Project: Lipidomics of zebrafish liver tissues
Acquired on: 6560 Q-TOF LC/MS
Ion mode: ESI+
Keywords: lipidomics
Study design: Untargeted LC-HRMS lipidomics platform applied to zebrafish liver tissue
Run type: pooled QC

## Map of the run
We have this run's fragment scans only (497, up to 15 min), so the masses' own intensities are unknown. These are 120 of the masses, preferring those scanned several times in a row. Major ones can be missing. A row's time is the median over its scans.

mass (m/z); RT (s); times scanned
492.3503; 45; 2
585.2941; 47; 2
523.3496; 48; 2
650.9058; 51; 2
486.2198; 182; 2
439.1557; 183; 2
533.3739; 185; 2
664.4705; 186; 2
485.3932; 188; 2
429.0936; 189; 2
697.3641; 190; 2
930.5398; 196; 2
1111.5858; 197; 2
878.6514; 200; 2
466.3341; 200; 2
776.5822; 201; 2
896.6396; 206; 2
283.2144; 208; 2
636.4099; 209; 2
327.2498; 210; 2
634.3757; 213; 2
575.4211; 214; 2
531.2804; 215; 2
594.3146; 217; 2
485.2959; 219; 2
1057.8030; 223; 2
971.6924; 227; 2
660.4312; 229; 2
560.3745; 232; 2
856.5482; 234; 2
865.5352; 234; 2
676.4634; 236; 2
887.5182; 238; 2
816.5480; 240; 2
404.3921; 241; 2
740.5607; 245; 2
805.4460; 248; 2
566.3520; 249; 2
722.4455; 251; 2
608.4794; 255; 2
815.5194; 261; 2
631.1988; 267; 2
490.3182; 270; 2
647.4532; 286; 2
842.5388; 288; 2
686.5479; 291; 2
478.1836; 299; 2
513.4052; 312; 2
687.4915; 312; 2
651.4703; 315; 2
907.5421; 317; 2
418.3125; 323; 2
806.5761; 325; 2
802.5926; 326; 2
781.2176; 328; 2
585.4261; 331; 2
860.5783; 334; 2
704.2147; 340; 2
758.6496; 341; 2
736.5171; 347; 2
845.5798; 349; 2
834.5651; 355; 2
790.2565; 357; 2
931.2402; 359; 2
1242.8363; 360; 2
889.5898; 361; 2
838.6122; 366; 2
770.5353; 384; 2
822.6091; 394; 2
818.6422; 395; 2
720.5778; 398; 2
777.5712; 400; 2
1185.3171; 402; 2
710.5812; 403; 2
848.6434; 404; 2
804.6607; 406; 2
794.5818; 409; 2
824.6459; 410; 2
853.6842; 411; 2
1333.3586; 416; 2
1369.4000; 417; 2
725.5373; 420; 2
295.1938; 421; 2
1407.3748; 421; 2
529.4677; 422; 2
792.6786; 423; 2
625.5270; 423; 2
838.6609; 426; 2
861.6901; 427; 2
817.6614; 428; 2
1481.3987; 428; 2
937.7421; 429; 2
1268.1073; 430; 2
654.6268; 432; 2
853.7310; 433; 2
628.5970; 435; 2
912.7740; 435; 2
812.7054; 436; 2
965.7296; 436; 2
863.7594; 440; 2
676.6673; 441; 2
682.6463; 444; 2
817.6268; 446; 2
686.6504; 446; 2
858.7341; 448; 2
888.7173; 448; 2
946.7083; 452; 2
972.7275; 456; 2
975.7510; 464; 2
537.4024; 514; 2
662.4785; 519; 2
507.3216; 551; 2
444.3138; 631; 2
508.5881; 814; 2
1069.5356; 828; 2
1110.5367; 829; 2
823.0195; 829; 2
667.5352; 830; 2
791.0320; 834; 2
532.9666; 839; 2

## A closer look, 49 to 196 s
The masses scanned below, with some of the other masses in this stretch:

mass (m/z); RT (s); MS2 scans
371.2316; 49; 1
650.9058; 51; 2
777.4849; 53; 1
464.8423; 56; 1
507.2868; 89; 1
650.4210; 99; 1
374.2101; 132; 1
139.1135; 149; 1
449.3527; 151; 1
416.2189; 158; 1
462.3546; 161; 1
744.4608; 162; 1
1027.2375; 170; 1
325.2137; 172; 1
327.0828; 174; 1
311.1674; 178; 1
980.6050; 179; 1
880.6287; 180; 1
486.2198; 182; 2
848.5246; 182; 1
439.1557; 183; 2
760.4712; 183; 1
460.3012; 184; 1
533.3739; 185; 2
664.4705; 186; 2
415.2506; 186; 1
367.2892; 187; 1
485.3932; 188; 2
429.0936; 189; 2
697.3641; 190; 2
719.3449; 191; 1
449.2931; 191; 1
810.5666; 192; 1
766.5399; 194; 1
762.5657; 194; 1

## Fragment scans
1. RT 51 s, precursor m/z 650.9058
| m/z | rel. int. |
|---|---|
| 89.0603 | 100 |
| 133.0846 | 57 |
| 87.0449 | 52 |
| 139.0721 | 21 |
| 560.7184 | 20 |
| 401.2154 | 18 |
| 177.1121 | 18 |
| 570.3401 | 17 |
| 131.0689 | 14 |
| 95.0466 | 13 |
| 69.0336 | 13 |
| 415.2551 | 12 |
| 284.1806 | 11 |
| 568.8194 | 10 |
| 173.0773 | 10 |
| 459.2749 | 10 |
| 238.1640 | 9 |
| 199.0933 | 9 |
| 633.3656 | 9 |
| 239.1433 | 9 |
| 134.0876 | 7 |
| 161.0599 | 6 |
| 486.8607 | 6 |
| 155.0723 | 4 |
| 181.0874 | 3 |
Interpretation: Fragments with one fitting formula: 89.0603 C4H9O2+, 87.0449 C4H7O2+. Often a marker: 89.0603 (polyethylene glycol unit); isomers are possible. Formula: undetermined. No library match.

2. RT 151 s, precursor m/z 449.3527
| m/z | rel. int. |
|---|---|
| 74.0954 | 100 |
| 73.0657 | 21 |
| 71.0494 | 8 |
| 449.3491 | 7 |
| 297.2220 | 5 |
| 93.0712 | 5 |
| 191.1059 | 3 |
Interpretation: Fragments with one fitting formula: 74.0954 C4H12N+, 73.0657 C4H9O+. Formula: undetermined. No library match.

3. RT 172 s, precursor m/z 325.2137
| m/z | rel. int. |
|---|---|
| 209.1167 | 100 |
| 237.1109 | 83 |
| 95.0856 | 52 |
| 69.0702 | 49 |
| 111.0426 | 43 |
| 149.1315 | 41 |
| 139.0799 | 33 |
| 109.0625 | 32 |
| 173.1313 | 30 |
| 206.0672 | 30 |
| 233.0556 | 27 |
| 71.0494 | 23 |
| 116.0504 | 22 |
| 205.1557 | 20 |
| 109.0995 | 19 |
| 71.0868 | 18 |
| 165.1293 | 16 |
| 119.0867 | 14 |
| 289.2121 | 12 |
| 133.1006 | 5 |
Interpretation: Fragments with one fitting formula: 133.1006 C10H13+, 116.0504 C8H6N+, 95.0856 C7H11+, 71.0494 C4H7O+, 69.0702 C5H9+. Ranked ion formulas (unconfirmed): C17H29N2O4+ 0.12. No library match.

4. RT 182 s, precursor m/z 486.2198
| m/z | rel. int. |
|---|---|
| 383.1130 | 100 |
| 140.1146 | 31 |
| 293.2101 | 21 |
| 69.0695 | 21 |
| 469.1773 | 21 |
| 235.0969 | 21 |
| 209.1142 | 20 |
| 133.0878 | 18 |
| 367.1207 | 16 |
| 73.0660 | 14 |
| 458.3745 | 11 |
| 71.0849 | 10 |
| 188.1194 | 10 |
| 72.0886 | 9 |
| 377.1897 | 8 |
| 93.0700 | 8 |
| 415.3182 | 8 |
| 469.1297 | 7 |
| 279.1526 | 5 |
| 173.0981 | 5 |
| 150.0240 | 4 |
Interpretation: Fragments with one fitting formula: 93.0700 C7H9+, 71.0849 C5H11+, 69.0695 C5H9+. Formula: undetermined. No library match.

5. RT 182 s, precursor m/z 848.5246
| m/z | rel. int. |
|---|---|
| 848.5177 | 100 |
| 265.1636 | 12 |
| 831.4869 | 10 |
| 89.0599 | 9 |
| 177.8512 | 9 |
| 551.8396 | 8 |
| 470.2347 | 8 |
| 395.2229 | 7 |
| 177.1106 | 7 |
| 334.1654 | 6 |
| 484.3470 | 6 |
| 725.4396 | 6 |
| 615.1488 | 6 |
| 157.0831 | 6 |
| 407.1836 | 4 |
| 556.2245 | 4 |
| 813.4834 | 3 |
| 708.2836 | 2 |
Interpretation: Neutral losses: NH3 to 831.4869, H2O + NH3 to 813.4834. Fragments with one fitting formula: 89.0599 C4H9O2+. Often a marker: 89.0599 (polyethylene glycol unit); isomers are possible. Formula: undetermined. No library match.

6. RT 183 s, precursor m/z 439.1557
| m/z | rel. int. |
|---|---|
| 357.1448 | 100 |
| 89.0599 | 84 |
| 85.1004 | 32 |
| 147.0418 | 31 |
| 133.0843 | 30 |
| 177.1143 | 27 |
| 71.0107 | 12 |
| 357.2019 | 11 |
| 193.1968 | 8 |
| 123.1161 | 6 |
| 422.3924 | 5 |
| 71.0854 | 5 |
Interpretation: Fragments with one fitting formula: 123.1161 C9H15+, 89.0599 C4H9O2+, 85.1004 C6H13+. Often a marker: 89.0599 (polyethylene glycol unit); isomers are possible. Formula: undetermined. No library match.

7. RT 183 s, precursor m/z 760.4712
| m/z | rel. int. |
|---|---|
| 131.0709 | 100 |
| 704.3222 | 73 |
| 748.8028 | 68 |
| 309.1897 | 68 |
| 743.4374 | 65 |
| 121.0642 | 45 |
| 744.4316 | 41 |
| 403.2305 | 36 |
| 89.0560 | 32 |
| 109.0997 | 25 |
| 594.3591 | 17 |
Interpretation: Neutral losses: NH3 to 743.4374. Fragments with one fitting formula: 131.0709 C6H11O3+. Formula: undetermined. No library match.

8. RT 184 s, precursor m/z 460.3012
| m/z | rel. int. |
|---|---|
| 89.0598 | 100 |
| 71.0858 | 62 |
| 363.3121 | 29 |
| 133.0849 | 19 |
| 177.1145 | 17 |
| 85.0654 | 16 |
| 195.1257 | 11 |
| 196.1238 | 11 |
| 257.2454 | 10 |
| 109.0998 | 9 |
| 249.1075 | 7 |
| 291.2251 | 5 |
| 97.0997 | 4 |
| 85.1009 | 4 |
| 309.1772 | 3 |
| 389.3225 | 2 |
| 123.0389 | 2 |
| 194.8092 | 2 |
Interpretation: Tentatively CCCCCCCCCCCCOCCOCCOCCOCCOS(=O)(=O)O or a related isomer (C20H42O8S, [M+NH4]+). Confidence 0.64. Likely class: Organic sulfuric acids and derivatives.
Fragment ions:
  363.3121 C20H43O5+ (H3NO3S lost)
  196.1238 C15H16+•
  195.1257 C11H17NO2+•
  177.1145 C11H15NO+•
  133.0849 C6H13O3+
  89.0598 C4H9O2+
  85.0654 C5H9O+
  71.0858 C5H11+

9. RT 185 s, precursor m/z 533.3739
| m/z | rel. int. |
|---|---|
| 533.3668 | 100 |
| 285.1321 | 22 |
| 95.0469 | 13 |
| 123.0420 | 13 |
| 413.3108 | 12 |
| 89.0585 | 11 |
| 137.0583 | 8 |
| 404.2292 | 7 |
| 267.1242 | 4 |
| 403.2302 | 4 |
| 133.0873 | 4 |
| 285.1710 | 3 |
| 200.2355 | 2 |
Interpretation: Tentative composition C26H54NaO9+. This ion alone may not settle the call.

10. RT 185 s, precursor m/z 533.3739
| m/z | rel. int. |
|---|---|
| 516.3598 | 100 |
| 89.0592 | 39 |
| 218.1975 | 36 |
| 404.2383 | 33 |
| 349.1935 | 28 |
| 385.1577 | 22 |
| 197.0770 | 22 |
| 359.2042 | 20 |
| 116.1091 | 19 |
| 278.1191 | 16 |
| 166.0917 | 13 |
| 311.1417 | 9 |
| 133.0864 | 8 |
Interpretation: Tentative composition C26H54NaO9+. This ion alone may not settle the call. Confidence 0.51.
Fragment ions:
  359.2042 C16H32NaO7+
  133.0864 C6H13O3+
  89.0592 C4H9O2+

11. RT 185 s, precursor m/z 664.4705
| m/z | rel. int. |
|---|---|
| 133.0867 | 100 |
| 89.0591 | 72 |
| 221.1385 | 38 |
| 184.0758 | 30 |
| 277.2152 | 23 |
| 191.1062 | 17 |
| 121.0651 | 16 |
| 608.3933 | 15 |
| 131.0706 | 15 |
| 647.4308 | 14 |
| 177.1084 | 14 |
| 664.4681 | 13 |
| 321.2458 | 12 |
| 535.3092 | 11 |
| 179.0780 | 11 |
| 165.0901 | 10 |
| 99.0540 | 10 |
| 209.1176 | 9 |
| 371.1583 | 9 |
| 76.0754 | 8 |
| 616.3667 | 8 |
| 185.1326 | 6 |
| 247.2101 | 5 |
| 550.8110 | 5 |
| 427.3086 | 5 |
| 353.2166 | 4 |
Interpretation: Fragments with one fitting formula: 133.0867 C6H13O3+, 131.0706 C6H11O3+, 121.0651 C8H9O+, 89.0591 C4H9O2+, 76.0754 C3H10NO+. Often a marker: 133.0867 (polyethylene glycol unit), 89.0591 (polyethylene glycol unit); isomers are possible. Formula: undetermined. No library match.

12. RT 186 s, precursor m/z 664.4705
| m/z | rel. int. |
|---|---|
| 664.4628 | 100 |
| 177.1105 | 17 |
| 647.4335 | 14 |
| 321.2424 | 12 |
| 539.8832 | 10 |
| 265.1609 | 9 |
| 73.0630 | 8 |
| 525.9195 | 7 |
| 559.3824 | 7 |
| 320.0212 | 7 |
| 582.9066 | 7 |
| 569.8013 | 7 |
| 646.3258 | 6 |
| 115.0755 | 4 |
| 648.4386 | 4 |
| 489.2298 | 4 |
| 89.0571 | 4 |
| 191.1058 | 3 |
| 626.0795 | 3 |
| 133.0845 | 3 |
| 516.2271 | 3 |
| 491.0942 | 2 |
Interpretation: Tentative composition C34H66NO11+. A better scan would help confirm this.

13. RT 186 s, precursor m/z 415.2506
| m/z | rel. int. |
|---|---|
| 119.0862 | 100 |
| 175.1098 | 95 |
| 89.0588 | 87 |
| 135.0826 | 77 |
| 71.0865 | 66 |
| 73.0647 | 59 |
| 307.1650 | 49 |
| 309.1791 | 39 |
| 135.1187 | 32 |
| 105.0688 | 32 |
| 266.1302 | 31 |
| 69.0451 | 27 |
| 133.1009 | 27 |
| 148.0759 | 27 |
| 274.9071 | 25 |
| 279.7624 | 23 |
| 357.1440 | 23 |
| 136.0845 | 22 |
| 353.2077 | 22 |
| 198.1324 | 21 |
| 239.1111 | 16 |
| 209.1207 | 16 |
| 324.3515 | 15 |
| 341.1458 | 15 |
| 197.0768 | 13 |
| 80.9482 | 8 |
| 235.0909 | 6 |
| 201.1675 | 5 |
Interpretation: Tentative composition C25H35O5+. Some main peaks are unassigned, so the spectrum may be mixed.

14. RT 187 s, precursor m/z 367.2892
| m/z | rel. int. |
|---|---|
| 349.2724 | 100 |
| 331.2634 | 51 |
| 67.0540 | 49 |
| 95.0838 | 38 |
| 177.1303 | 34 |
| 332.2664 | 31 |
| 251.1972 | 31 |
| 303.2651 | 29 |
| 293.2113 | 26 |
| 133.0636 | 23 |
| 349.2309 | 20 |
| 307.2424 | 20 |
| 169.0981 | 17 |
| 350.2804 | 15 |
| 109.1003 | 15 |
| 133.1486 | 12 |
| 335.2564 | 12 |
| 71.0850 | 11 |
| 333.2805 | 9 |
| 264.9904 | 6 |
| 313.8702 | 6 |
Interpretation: Tentative composition C22H39O4+. A better scan would help confirm this. Confidence 0.82.
Fragment ions:
  350.2804 C22H38O3+•
  349.2724 C22H37O3+ (H2O lost)
  335.2564 C21H35O3+ (CH4O lost)
  331.2634 C22H35O2+ (2 H2O lost)
  293.2113 C18H29O3+ (C4H10O lost)
  133.0636 C9H9O+
  109.1003 C8H13+
  71.0850 C5H11+
  67.0540 C5H7+

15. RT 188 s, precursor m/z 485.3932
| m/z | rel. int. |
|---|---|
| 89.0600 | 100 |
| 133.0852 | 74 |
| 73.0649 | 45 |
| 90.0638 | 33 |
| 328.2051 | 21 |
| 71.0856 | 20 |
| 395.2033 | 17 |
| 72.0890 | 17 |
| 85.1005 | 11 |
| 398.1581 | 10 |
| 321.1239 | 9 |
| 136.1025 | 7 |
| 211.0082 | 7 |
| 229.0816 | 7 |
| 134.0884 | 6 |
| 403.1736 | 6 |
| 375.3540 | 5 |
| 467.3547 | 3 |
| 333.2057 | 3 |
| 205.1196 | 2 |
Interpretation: Fragments with one fitting formula: 89.0600 C4H9O2+, 85.1005 C6H13+, 71.0856 C5H11+. Often a marker: 89.0600 (polyethylene glycol unit); isomers are possible. Formula: undetermined. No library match.

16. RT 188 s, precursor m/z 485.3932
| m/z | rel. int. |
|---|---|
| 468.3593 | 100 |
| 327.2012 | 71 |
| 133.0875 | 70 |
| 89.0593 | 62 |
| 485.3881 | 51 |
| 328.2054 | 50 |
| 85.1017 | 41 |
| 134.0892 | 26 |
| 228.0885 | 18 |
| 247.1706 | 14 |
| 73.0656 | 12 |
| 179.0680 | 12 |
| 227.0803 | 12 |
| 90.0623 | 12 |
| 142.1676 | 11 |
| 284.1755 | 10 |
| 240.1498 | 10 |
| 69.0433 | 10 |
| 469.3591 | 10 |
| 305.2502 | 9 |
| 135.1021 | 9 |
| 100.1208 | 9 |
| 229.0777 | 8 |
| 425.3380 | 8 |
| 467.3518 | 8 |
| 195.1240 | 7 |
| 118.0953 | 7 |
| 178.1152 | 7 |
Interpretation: Fragments with one fitting formula: 135.1021 C6H15O3+, 89.0593 C4H9O2+, 85.1017 C6H13+, 73.0656 C4H9O+. Often a marker: 89.0593 (polyethylene glycol unit); isomers are possible. Formula: undetermined. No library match.

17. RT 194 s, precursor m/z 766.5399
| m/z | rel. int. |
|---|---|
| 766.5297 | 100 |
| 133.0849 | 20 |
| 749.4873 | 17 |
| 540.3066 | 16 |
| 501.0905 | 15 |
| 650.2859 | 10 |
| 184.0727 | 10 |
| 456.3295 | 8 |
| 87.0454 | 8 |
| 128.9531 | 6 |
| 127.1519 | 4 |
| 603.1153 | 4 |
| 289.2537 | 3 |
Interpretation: Level 4: C43H77NO8P+.
Fragment ions:
  766.5297 precursor
  540.3066 C28H47NO7P+
  289.2537 C20H33O+
  184.0727 C5H15NO4P+

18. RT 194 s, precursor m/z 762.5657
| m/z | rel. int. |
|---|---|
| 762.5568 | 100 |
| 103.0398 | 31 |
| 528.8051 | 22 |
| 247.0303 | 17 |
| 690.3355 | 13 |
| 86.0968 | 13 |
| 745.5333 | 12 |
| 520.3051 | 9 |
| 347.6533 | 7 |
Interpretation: Tentative composition C37H80NO14+. A better scan would help confirm this. Confidence 0.71.
Fragment ions:
  762.5568 precursor
  745.5333 C37H77O14+ (NH3 lost)
  103.0398 C4H7O3+

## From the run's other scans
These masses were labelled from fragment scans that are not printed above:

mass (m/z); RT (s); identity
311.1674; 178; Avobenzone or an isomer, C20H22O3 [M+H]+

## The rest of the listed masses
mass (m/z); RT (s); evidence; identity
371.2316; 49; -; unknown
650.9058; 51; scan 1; unknown
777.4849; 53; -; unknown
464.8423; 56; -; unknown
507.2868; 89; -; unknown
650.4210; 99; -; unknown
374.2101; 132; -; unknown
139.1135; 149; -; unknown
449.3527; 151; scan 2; unknown
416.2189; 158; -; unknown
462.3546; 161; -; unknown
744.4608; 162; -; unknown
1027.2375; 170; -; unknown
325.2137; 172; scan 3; unknown
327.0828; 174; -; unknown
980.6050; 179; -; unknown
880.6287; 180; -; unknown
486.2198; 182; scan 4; unknown
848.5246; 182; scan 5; unknown
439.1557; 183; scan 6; unknown
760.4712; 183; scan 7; unknown
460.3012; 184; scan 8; tentatively CCCCCCCCCCCCOCCOCCOCCOCCOS(=O)(=O)O or an isomer, C20H42O8S [M+NH4]+, usually a lab contaminant
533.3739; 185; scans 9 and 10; tentatively C26H54NaO9+
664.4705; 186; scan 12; tentatively C34H66NO11+
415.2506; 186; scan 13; tentatively C25H35O5+ (the spectrum may be mixed)
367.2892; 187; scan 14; tentatively C22H39O4+
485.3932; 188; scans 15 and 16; unknown
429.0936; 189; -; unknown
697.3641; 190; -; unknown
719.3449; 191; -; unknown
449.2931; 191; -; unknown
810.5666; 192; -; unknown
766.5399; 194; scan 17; C43H77NO8P+
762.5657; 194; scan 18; tentatively C37H80NO14+